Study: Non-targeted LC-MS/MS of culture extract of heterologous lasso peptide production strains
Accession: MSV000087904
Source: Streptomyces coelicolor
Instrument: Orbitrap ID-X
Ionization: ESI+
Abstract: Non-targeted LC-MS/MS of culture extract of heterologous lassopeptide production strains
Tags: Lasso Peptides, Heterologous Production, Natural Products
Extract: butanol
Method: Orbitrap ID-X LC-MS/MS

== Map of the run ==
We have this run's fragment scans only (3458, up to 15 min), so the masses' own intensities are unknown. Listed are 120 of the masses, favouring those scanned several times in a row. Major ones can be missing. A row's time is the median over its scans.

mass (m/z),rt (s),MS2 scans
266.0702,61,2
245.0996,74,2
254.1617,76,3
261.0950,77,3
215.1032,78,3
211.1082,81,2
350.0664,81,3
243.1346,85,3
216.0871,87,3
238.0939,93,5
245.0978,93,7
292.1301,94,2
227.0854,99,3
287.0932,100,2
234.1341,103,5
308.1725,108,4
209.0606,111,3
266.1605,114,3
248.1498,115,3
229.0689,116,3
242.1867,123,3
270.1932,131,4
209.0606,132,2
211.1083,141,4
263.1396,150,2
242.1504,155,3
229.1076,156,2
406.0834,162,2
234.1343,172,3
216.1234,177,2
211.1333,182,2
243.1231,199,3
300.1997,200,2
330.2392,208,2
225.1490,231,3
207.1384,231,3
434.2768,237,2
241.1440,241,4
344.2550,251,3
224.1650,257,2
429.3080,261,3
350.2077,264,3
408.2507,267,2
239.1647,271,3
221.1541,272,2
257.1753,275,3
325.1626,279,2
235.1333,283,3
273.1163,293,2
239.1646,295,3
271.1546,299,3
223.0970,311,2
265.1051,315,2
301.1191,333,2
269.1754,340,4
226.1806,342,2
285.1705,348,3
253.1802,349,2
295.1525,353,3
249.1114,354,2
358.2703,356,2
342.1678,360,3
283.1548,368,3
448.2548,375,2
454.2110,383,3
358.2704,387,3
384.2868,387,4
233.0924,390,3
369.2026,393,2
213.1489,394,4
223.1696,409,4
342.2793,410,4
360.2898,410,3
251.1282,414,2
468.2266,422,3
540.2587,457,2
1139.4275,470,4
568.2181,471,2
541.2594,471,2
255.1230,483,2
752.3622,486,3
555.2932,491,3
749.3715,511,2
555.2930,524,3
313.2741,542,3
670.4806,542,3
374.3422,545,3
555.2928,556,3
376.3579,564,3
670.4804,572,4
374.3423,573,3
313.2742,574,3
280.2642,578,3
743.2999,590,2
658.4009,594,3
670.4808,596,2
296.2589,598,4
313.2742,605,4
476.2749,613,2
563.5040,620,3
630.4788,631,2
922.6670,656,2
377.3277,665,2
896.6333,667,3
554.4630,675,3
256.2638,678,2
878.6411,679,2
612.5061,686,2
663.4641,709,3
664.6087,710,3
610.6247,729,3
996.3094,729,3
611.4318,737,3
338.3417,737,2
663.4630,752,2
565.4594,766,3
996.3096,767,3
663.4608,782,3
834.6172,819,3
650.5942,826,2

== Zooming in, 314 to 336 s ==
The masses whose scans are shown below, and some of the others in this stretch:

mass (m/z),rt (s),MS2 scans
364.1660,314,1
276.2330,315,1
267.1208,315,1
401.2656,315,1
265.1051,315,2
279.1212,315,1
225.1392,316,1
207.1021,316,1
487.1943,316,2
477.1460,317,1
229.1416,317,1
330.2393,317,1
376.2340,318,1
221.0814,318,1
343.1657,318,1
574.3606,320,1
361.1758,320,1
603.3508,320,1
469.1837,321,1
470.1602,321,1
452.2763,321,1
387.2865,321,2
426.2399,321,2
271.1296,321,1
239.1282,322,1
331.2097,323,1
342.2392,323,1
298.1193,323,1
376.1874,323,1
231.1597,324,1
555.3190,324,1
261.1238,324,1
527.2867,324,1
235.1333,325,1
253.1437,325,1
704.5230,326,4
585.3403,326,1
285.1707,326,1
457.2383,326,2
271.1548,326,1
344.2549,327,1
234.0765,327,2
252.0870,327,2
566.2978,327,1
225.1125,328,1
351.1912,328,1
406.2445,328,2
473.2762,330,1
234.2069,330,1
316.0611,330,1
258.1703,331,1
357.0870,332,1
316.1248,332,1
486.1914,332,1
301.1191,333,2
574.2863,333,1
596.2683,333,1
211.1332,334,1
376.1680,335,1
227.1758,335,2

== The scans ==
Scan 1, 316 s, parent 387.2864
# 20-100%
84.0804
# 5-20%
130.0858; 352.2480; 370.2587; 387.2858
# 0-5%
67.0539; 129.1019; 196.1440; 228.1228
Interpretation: C20H39N2O5+; most likely C20H38N2O5 as [M+H]+. No structure assigned. Class: Carboxylic acids and derivatives.
Assigned peaks: 84.0804 C5H10N+; 129.1019 C6H13N2O+; 130.0858 C6H12NO2+; 228.1228 C11H18NO4+ loss of C9H21NO; 352.2480 C20H34NO4+ loss of H2O + NH3; 370.2587 C20H36NO5+ loss of NH3; 387.2858 C20H39N2O5+ precursor

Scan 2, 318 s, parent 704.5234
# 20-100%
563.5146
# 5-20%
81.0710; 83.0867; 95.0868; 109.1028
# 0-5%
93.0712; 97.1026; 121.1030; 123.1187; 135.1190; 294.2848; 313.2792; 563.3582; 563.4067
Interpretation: Composition C38H75NO8P+; not identified further. Class: Glycerophospholipids.
Assigned peaks: 563.5146 C33H72O4P+ loss of C5H3NO4

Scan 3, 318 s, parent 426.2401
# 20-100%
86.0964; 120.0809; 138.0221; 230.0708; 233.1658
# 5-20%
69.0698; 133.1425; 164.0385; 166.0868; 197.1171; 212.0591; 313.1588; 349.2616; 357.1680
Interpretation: C24H32N3O4+; most likely C24H31N3O4 as [M+H]+. No structure assigned. Class: Polypeptides.
Assigned peaks: 69.0698 C5H9+; 86.0964 C5H12N+; 120.0809 C8H10N+; 166.0868 C9H12NO2+; 197.1171 C11H17O3+; 230.0708 C15H8N3+; 313.1588 C23H21O+
Chance of each structure for C24H31N3O4 [M+H]+: 0.25 Phe-Leu-Phe, CC(C)CC(NC(=O)C(N)Cc1ccccc1)C(=O)NC(Cc1ccccc1)C(=O)O; 0.17 Leu-Phe-Phe, CC(C)CC(N)C(=O)NC(Cc1ccccc1)C(=O)NC(Cc1ccccc1)C(=O)O; 0.06 Phe-Ile-Phe, CCC(C)C(NC(=O)C(N)Cc1ccccc1)C(=O)NC(Cc1ccccc1)C(=O)O; 0.05 Phe-Phe-Leu, CC(C)CC(NC(=O)C(Cc1ccccc1)NC(=O)C(N)Cc1ccccc1)C(=O)O; 0.47 other

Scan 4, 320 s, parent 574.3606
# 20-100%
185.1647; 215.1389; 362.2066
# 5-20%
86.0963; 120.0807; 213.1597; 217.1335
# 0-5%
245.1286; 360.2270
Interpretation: C30H48N5O6+; most likely C30H47N5O6 as [M+H]+. No structure assigned. Class: Polypeptides.
Assigned peaks: 86.0963 C5H12N+; 120.0807 C8H10N+; 185.1647 C10H21N2O+; 213.1597 C11H21N2O2+; 215.1389 C10H19N2O3+; 217.1335 C13H17N2O+; 245.1286 C14H17N2O2+; 362.2066 C19H28N3O4+

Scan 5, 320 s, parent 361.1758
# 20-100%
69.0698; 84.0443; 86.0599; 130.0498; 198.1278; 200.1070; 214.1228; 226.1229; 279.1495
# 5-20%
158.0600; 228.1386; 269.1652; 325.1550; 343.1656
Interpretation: C19H25N2O5+; most likely C19H24N2O5 as [M+H]+. No structure assigned.
Assigned peaks: 69.0698 C5H9+; 84.0443 C4H6NO+; 86.0599 C4H8NO+; 130.0498 C5H8NO3+; 158.0600 C10H8NO+; 198.1278 C14H16N+ loss of C5H9NO5; 200.1070 C13H14NO+ loss of C6H11NO4; 214.1228 C14H16NO+ loss of C5H9NO4; 226.1229 C15H16NO+ loss of C4H9NO4; 228.1386 C15H18NO+ loss of C4H7NO4; 269.1652 C17H21N2O+ loss of C2H4O4; 279.1495 C18H19N2O+; 325.1550 C19H21N2O3+ loss of 2 H2O; 343.1656 C19H23N2O4+ loss of H2O

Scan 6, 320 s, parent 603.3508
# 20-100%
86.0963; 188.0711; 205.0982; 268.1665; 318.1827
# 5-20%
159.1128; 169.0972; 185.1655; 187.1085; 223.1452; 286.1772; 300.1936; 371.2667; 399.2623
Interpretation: Fragments with one fitting formula: 169.0972 C8H13N2O2+, 159.1128 C7H15N2O2+, 86.0963 C5H12N+.

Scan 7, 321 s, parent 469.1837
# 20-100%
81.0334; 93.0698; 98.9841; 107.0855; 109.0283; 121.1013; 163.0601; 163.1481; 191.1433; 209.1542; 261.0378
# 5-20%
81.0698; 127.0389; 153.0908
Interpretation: Fragments with one fitting formula: 163.1481 C12H19+, 163.0601 C6H11O5+, 127.0389 C6H7O3+, 121.1013 C9H13+, 109.0283 C6H5O2+, 107.0855 C8H11+, 93.0698 C7H9+, 81.0698 C6H9+, 81.0334 C5H5O+. Formula candidates: C19H34O11P+ 0.42; C24H30NaO8+ 0.14.

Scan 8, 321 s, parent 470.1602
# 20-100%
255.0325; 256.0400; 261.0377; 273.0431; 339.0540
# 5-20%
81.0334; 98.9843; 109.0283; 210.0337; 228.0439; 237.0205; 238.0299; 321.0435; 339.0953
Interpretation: Fragments with one fitting formula: 109.0283 C6H5O2+, 81.0334 C5H5O+. Formula candidates: C20H28N3O8S+ 0.23.

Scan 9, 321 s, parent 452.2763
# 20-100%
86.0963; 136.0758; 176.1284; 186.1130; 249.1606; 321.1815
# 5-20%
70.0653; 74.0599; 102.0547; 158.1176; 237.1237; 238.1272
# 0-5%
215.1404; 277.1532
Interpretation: Formula candidates: C23H38N3O6+ 0.60. If right, neutral C23H37N3O6, [M+H]+. Under C23H38N3O6+: fragments: 321.1815 C17H25N2O4+, 249.1606 C14H21N2O2+, 237.1237 C12H17N2O3+, 186.1130 C9H16NO3+, 176.1284 C8H18NO3+, 158.1176 C8H16NO2+, 136.0758 C8H10NO+, 102.0547 C4H8NO2+, 86.0963 C5H12N+, 74.0599 C3H8NO+, 70.0653 C4H8N+.

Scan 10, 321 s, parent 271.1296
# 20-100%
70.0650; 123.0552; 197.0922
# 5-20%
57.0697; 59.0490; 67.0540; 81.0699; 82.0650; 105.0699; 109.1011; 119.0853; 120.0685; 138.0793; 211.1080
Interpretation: Formula candidates: C12H19N2O5+ 0.71. If right, neutral C12H18N2O5, [M+H]+. Under C12H19N2O5+: peaks explained: 211.1080 C10H15N2O3+, 197.0922 C9H13N2O3+, 123.0552 C6H7N2O+, 119.0853 C9H11+, 109.1011 C8H13+, 105.0699 C8H9+, 82.0650 C5H8N+, 81.0699 C6H9+, 70.0650 C4H8N+, 67.0540 C5H7+, 59.0490 C3H7O+, 57.0697 C4H9+.

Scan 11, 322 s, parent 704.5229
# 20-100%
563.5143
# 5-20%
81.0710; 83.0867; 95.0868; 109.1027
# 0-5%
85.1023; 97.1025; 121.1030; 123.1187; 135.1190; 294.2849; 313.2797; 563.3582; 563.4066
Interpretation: Composition C38H75NO8P+; not identified further. Class: Glycerophospholipids.
Assigned peaks: 563.5143 C33H72O4P+ loss of C5H3NO4

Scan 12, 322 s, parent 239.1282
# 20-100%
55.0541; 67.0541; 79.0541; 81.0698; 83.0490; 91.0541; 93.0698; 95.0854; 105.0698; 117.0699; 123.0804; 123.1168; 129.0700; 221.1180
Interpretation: C13H19O4+; most likely C13H18O4 as [M+H]+. No structure assigned.
Assigned peaks: 55.0541 C4H7+ loss of C9H12O4; 67.0541 C5H7+ loss of C8H12O4; 79.0541 C6H7+ loss of C7H12O4; 81.0698 C6H9+ loss of C7H10O4; 83.0490 C5H7O+ loss of C8H12O3; 91.0541 C7H7+ loss of C6H12O4; 93.0698 C7H9+ loss of C6H10O4; 95.0854 C7H11+ loss of C6H8O4; 105.0698 C8H9+ loss of C5H10O4; 117.0699 C9H9+ loss of C4H10O4; 123.0804 C8H11O+ loss of C5H8O3; 123.1168 C9H15+ loss of C4H4O4; 129.0700 C10H9+; 221.1180 C13H17O3+ loss of H2O

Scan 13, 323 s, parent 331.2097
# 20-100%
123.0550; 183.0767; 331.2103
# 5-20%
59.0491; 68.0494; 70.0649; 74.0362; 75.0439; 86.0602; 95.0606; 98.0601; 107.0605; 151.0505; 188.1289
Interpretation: Fragments with one fitting formula: 123.0550 C6H7N2O+, 107.0605 C6H7N2+, 98.0601 C5H8NO+, 95.0606 C5H7N2+, 86.0602 C4H8NO+, 75.0439 C3H7O2+, 70.0649 C4H8N+, 68.0494 C4H6N+, 59.0491 C3H7O+.

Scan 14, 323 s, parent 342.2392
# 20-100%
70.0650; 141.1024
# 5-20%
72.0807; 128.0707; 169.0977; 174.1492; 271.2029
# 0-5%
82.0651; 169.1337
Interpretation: C17H32N3O4+; most likely C17H31N3O4 as [M+H]+. No structure assigned.
Assigned peaks: 70.0650 C4H8N+; 72.0807 C4H10N+; 128.0707 C6H10NO2+; 141.1024 C7H13N2O+; 169.0977 C8H13N2O2+ loss of C9H19NO2; 169.1337 C9H17N2O+ loss of C8H15NO3; 174.1492 C9H20NO2+ loss of C8H12N2O2
Chance of each structure for C17H31N3O4 [M+H]+: 0.13 CCCCOC(=O)C(NC(=O)C1CCCN1C(=O)C(C)N)C(C)C (in silico); 0.87 other

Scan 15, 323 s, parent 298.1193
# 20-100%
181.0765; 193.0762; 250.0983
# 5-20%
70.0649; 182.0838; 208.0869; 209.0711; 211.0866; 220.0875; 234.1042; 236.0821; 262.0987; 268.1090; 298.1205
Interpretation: C16H16N3O3+; most likely C16H15N3O3 as [M+H]+. No structure assigned.
Assigned peaks: 70.0649 C4H8N+; 181.0765 C12H9N2+ loss of C4H7NO3; 193.0762 C13H9N2+ loss of C3H7NO3; 208.0869 C13H10N3+ loss of C3H6O3; 209.0711 C13H9N2O+ loss of C3H7NO2; 211.0866 C13H11N2O+ loss of C3H5NO2; 220.0875 C14H10N3+ loss of C2H6O3; 236.0821 C14H10N3O+ loss of C2H6O2; 250.0983 C15H12N3O+ loss of CH4O2; 268.1090 C15H14N3O2+ loss of CH2O; 298.1205 C16H16N3O3+ precursor

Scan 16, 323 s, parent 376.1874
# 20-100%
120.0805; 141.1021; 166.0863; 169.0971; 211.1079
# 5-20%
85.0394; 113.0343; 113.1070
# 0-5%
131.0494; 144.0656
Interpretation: C19H26N3O5+; most likely C19H25N3O5 as [M+H]+. No structure assigned. Class: Carboxylic acids and derivatives.
Assigned peaks: 85.0394 C3H5N2O+; 113.0343 C4H5N2O2+; 113.1070 C6H13N2+; 120.0805 C8H10N+; 141.1021 C7H13N2O+; 166.0863 C9H12NO2+; 169.0971 C8H13N2O2+; 211.1079 C10H15N2O3+ loss of C9H11NO2
Chance of each structure for C19H25N3O5 [M+H]+: 0.22 CC(C)CC1NC(=O)C(CC(=O)NC(Cc2ccccc2)C(=O)O)NC1=O (in silico); 0.78 other

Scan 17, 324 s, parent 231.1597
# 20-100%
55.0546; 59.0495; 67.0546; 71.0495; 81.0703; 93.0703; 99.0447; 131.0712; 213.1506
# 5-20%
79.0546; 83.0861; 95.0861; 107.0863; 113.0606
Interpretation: C12H23O4+; most likely C12H22O4 as [M+H]+. No structure assigned.
Assigned peaks: 55.0546 C4H7+ loss of C8H16O4; 59.0495 C3H7O+ loss of C9H16O3; 67.0546 C5H7+ loss of C7H16O4; 71.0495 C4H7O+ loss of C8H16O3; 79.0546 C6H7+; 81.0703 C6H9+ loss of C6H14O4; 83.0861 C6H11+ loss of C6H12O4; 93.0703 C7H9+; 95.0861 C7H11+ loss of C5H12O4; 99.0447 C5H7O2+ loss of C7H16O2; 107.0863 C8H11+; 113.0606 C6H9O2+ loss of C6H14O2; 131.0712 C6H11O3+ loss of C6H12O

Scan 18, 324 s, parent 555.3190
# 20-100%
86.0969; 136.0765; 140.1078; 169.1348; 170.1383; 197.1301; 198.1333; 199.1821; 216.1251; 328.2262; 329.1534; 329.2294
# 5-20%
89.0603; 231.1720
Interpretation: Ion formula probably C30H43N4O6+. Another ion of the same compound would help confirm this.
Assigned peaks: 86.0969 C5H12N+; 136.0765 C8H10NO+; 140.1078 C8H14NO+; 216.1251 C13H16N2O+•; 231.1720 C14H21N3+•; 328.2262 C21H30NO2+

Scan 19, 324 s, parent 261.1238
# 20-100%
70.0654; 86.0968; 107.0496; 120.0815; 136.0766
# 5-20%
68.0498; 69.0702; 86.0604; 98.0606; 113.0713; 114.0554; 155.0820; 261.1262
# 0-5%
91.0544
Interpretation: C14H17N2O3+; most likely C14H16N2O3 as [M+H]+. No structure assigned. Class: Carboxylic acids and derivatives.
Assigned peaks: 68.0498 C4H6N+ loss of C10H11NO3; 69.0702 C5H9+ loss of C9H8N2O3; 70.0654 C4H8N+ loss of C10H9NO3; 86.0604 C4H8NO+ loss of C10H9NO2; 86.0968 C5H12N+ loss of C9H5NO3; 91.0544 C7H7+ loss of C7H10N2O3; 98.0606 C5H8NO+ loss of C9H9NO2; 107.0496 C7H7O+ loss of C7H10N2O2; 113.0713 C5H9N2O+ loss of C9H8O2; 114.0554 C5H8NO2+ loss of C9H9NO; 120.0815 C8H10N+ loss of C6H7NO3; 136.0766 C8H10NO+ loss of C6H7NO2; 155.0820 C7H11N2O2+ loss of C7H6O; 261.1262 C14H17N2O3+ precursor

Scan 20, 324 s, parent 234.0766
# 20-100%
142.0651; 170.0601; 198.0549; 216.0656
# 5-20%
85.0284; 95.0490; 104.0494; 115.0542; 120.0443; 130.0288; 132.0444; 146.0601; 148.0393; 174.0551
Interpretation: Composition C12H12NO4+; not identified further.
Assigned peaks: 85.0284 C4H5O2+ loss of C8H7NO2; 95.0490 C6H7O+ loss of C6H5NO3; 104.0494 C7H6N+ loss of C5H6O4; 115.0542 C9H7+ loss of C3H5NO4; 120.0443 C7H6NO+ loss of C5H6O3; 132.0444 C8H6NO+ loss of C4H6O3; 142.0651 C10H8N+ loss of C2H4O4; 146.0601 C9H8NO+ loss of C3H4O3; 148.0393 C8H6NO2+ loss of C4H6O2; 170.0601 C11H8NO+ loss of CH2O2 + H2O; 174.0551 C10H8NO2+ loss of C2H4O2; 198.0549 C12H8NO2+ loss of 2 H2O; 216.0656 C12H10NO3+ loss of H2O

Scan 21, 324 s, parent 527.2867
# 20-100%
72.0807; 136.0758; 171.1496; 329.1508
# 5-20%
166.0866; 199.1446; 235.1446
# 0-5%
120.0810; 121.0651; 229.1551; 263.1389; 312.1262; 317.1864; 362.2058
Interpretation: C28H39N4O6+; most likely C28H38N4O6 as [M+H]+. No structure assigned. Class: Polypeptides.
Assigned peaks: 72.0807 C4H10N+; 136.0758 C8H10NO+; 166.0866 C9H12NO2+; 171.1496 C9H19N2O+; 199.1446 C10H19N2O2+; 235.1446 C13H19N2O2+; 329.1508 C18H21N2O4+ loss of C10H18N2O2
Chance of each structure for C28H38N4O6 [M+H]+: 0.20 CC(C)C(N)C(=O)NC(C(=O)NC(Cc1ccc(O)cc1)C(=O)NC(Cc1ccccc1)C(=O)O)C(C)C (in silico); 0.80 other

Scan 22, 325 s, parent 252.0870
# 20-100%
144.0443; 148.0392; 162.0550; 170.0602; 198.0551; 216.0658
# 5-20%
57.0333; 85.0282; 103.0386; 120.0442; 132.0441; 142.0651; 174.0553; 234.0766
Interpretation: Composition C12H14NO5+; not identified further.
Assigned peaks: 57.0333 C3H5O+ loss of C9H9NO4; 85.0282 C4H5O2+ loss of C8H9NO3; 103.0386 C4H7O3+ loss of C8H7NO2; 120.0442 C7H6NO+ loss of C5H8O4; 132.0441 C8H6NO+ loss of C4H8O4; 142.0651 C10H8N+ loss of C2H6O5; 144.0443 C9H6NO+ loss of C3H8O4; 148.0392 C8H6NO2+ loss of C4H8O3; 162.0550 C9H8NO2+ loss of C3H6O3; 170.0602 C11H8NO+; 174.0553 C10H8NO2+ loss of C2H6O3; 198.0551 C12H8NO2+ loss of 3 H2O; 216.0658 C12H10NO3+ loss of 2 H2O; 234.0766 C12H12NO4+ loss of H2O
Chance of each structure for C12H15NO6 [M+H-H2O]+: 0.47 2-(2,3,4,5-tetrahydroxypent-1-enylamino)benzoic acid, O=C(O)c1ccccc1NC=C(O)C(O)C(O)CO; 0.53 other

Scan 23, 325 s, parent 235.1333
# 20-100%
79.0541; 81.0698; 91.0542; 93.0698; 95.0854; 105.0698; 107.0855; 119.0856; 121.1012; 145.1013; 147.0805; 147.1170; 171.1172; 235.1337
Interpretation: Composition C14H19O3+; not identified further.
Assigned peaks: 79.0541 C6H7+ loss of C8H12O3; 81.0698 C6H9+ loss of C8H10O3; 91.0542 C7H7+ loss of C7H12O3; 93.0698 C7H9+ loss of C7H10O3; 95.0854 C7H11+ loss of C7H8O3; 105.0698 C8H9+ loss of C6H10O3; 107.0855 C8H11+ loss of C6H8O3; 119.0856 C9H11+ loss of C5H8O3; 121.1012 C9H13+ loss of C5H6O3; 145.1013 C11H13+ loss of C3H6O3; 147.0805 C10H11O+ loss of C4H8O2; 147.1170 C11H15+ loss of C3H4O3; 171.1172 C13H15+ loss of CH2O2 + H2O; 235.1337 C14H19O3+ precursor

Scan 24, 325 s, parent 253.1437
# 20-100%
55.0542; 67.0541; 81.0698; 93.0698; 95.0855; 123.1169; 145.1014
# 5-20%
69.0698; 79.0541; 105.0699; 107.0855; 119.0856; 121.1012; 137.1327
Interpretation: C14H21O4+; most likely C14H20O4 as [M+H]+. No structure assigned.
Assigned peaks: 55.0542 C4H7+ loss of C10H14O4; 67.0541 C5H7+ loss of C9H14O4; 69.0698 C5H9+ loss of C9H12O4; 79.0541 C6H7+ loss of C8H14O4; 81.0698 C6H9+ loss of C8H12O4; 93.0698 C7H9+ loss of C7H12O4; 95.0855 C7H11+ loss of C7H10O4; 105.0699 C8H9+ loss of C6H12O4; 107.0855 C8H11+ loss of C6H10O4; 119.0856 C9H11+ loss of C5H10O4; 121.1012 C9H13+ loss of C5H8O4; 123.1169 C9H15+ loss of C5H6O4; 137.1327 C10H17+ loss of C4H4O4; 145.1014 C11H13+ loss of C3H8O4

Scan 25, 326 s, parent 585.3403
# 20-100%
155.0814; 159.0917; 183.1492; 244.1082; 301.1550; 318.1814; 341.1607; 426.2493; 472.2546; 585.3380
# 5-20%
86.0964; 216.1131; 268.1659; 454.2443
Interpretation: C30H45N6O6+; most likely C30H44N6O6 as [M+H]+. No structure assigned. Class: Polypeptides.
Assigned peaks: 86.0964 C5H12N+; 155.0814 C7H11N2O2+; 159.0917 C10H11N2+; 183.1492 C10H19N2O+; 216.1131 C12H14N3O+; 244.1082 C13H14N3O2+; 268.1659 C13H22N3O3+; 301.1550 C17H21N2O3+; 318.1814 C17H24N3O3+; 341.1607 C18H21N4O3+; 426.2493 C23H32N5O3+ loss of C7H13NO3; 454.2443 C24H32N5O4+ loss of C6H13NO2; 472.2546 C24H34N5O5+ loss of C6H11NO; 585.3380 C30H45N6O6+ precursor

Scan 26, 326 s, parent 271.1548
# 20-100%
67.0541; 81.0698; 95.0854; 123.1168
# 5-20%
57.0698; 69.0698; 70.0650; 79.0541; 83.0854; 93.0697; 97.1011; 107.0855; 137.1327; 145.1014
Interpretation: Fragments with one fitting formula: 137.1327 C10H17+, 123.1168 C9H15+, 107.0855 C8H11+, 97.1011 C7H13+, 95.0854 C7H11+, 93.0697 C7H9+, 83.0854 C6H11+, 81.0698 C6H9+, 79.0541 C6H7+, 70.0650 C4H8N+, 69.0698 C5H9+, 67.0541 C5H7+, 57.0698 C4H9+.

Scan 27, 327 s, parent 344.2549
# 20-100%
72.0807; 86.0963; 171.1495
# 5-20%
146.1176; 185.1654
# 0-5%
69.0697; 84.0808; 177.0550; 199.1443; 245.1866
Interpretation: C17H34N3O4+; most likely C17H33N3O4 as [M+H]+. No structure assigned. Class: Polypeptides.
Assigned peaks: 72.0807 C4H10N+; 86.0963 C5H12N+; 146.1176 C7H16NO2+ loss of C10H18N2O2; 171.1495 C9H19N2O+ loss of C8H15NO3; 185.1654 C10H21N2O+ loss of C7H13NO3; 199.1443 C10H19N2O2+ loss of C7H15NO2
Chance of each structure for C17H33N3O4 [M+H]+: 0.10 CCC(C)C(NC(=O)C(NC(=O)C(N)C(C)C)C(C)C)C(=O)OC (in silico); 0.90 other

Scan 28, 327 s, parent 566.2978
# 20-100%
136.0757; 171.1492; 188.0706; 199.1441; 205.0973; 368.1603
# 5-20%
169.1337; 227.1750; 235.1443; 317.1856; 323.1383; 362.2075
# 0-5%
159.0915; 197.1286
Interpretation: C30H40N5O6+; most likely C30H39N5O6 as [M+H]+. No structure assigned. Class: Polypeptides.
Assigned peaks: 136.0757 C8H10NO+; 169.1337 C9H17N2O+; 171.1492 C9H19N2O+; 188.0706 C11H10NO2+; 197.1286 C10H17N2O2+; 199.1441 C10H19N2O2+; 205.0973 C11H13N2O2+; 227.1750 C12H23N2O2+; 235.1443 C13H19N2O2+; 317.1856 C18H25N2O3+; 323.1383 C19H19N2O3+; 362.2075 C19H28N3O4+; 368.1603 C20H22N3O4+ loss of C10H18N2O2
Chance of each structure for C30H39N5O6 [M+H]+: 0.21 CC(C)C(N)C(=O)NC(C(=O)NC(Cc1ccc(O)cc1)C(=O)NC(Cc1c[nH]c2ccccc12)C(=O)O)C(C)C (in silico); 0.79 other

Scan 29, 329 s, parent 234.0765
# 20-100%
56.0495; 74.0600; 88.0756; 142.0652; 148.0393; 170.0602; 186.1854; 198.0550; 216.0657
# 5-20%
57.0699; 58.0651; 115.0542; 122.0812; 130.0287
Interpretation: Ion formula probably C12H12NO4+.
Assigned peaks: 56.0495 C3H6N+ loss of C9H6O4; 115.0542 C9H7+ loss of C3H5NO4; 142.0652 C10H8N+ loss of C2H4O4; 148.0393 C8H6NO2+ loss of C4H6O2; 170.0602 C11H8NO+ loss of CH2O2 + H2O; 198.0550 C12H8NO2+ loss of 2 H2O; 216.0657 C12H10NO3+ loss of H2O

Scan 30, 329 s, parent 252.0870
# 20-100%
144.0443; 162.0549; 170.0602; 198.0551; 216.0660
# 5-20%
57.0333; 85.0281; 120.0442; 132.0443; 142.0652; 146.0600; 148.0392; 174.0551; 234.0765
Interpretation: Composition C12H14NO5+; not identified further.
Assigned peaks: 57.0333 C3H5O+ loss of C9H9NO4; 85.0281 C4H5O2+ loss of C8H9NO3; 120.0442 C7H6NO+ loss of C5H8O4; 132.0443 C8H6NO+ loss of C4H8O4; 142.0652 C10H8N+ loss of C2H6O5; 144.0443 C9H6NO+ loss of C3H8O4; 146.0600 C9H8NO+ loss of C3H6O4; 148.0392 C8H6NO2+ loss of C4H8O3; 162.0549 C9H8NO2+ loss of C3H6O3; 170.0602 C11H8NO+; 174.0551 C10H8NO2+ loss of C2H6O3; 198.0551 C12H8NO2+ loss of 3 H2O; 216.0660 C12H10NO3+ loss of 2 H2O; 234.0765 C12H12NO4+ loss of H2O
Chance of each structure for C12H15NO6 [M+H-H2O]+: 0.47 2-(2,3,4,5-tetrahydroxypent-1-enylamino)benzoic acid, O=C(O)c1ccccc1NC=C(O)C(O)C(O)CO; 0.53 other

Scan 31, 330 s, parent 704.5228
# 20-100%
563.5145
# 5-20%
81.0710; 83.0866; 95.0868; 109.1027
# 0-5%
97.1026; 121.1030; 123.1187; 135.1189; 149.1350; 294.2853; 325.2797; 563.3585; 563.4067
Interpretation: Composition C38H75NO8P+; not identified further. Class: Glycerophospholipids.
Assigned peaks: 563.5145 C33H72O4P+ loss of C5H3NO4

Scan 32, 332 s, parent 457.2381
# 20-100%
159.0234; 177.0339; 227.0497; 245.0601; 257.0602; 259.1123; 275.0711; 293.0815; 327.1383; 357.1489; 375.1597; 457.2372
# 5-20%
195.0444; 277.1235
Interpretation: Formula candidates: C30H33O4+ 0.81. Under C30H33O4+: assigned ions: 375.1597 C24H23O4+, 357.1489 C24H21O3+, 327.1383 C23H19O2+, 293.0815 C18H13O4+, 275.0711 C18H11O3+, 259.1123 C19H15O+, 245.0601 C17H9O2+, 195.0444 C13H7O2+.

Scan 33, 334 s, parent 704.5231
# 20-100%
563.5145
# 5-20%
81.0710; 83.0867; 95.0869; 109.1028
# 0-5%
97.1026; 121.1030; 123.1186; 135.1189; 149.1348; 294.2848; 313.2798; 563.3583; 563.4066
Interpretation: Composition C38H75NO8P+; not identified further. Class: Glycerophospholipids.
Assigned peaks: 563.5145 C33H72O4P+ loss of C5H3NO4

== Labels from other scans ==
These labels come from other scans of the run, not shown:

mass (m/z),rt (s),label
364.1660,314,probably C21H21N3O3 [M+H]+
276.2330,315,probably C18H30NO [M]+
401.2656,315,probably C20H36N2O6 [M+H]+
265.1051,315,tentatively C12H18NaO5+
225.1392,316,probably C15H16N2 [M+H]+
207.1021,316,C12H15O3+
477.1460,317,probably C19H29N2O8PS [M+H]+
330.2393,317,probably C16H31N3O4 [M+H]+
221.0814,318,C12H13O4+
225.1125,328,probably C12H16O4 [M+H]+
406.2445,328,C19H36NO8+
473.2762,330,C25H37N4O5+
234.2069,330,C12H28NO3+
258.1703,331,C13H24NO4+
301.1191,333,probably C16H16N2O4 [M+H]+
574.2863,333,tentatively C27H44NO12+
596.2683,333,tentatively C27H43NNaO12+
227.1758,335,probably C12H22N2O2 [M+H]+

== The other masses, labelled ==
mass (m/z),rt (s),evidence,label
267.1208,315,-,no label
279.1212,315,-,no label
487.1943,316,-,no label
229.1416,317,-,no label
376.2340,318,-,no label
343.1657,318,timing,probably [M+H-H2O]+ of the molecule that gives 361.1758 (C19H24N2O5)
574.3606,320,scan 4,probably C30H47N5O6 [M+H]+
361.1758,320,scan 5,probably C19H24N2O5 [M+H]+
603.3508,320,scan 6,no label
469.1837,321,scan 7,no label
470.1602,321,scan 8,no label
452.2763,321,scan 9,no label
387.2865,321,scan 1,probably C20H38N2O5 [M+H]+
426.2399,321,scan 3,probably C24H31N3O4 [M+H]+
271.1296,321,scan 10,no label
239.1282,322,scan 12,probably C13H18O4 [M+H]+
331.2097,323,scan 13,no label
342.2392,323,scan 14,probably C17H31N3O4 [M+H]+
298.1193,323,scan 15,probably C16H15N3O3 [M+H]+
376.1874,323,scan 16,probably C19H25N3O5 [M+H]+
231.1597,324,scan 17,probably C12H22O4 [M+H]+
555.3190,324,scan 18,tentatively C30H43N4O6+
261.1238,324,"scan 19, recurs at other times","probably C14H16N2O3 [M+H]+ (perhaps background, or a peak's tail)"
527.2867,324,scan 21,probably C28H38N4O6 [M+H]+
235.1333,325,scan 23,C14H19O3+
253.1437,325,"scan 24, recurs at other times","probably C14H20O4 [M+H]+ (perhaps background, or a peak's tail)"
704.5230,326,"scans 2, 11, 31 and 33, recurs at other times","C38H75NO8P+ (perhaps background, or a peak's tail)"
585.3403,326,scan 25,probably C30H44N6O6 [M+H]+
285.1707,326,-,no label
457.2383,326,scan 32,no label
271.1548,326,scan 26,no label
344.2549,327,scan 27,probably C17H33N3O4 [M+H]+
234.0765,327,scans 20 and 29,C12H12NO4+
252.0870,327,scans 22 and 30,C12H14NO5+
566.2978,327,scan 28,probably C30H39N5O6 [M+H]+
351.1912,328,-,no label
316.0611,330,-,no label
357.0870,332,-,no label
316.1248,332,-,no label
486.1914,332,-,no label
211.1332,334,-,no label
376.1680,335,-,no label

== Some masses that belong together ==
- At 320 s, 2 masses probably come from one molecule, C19H24N2O5: 361.1758 [M+H]+ and 343.1657 [M+H-H2O]+.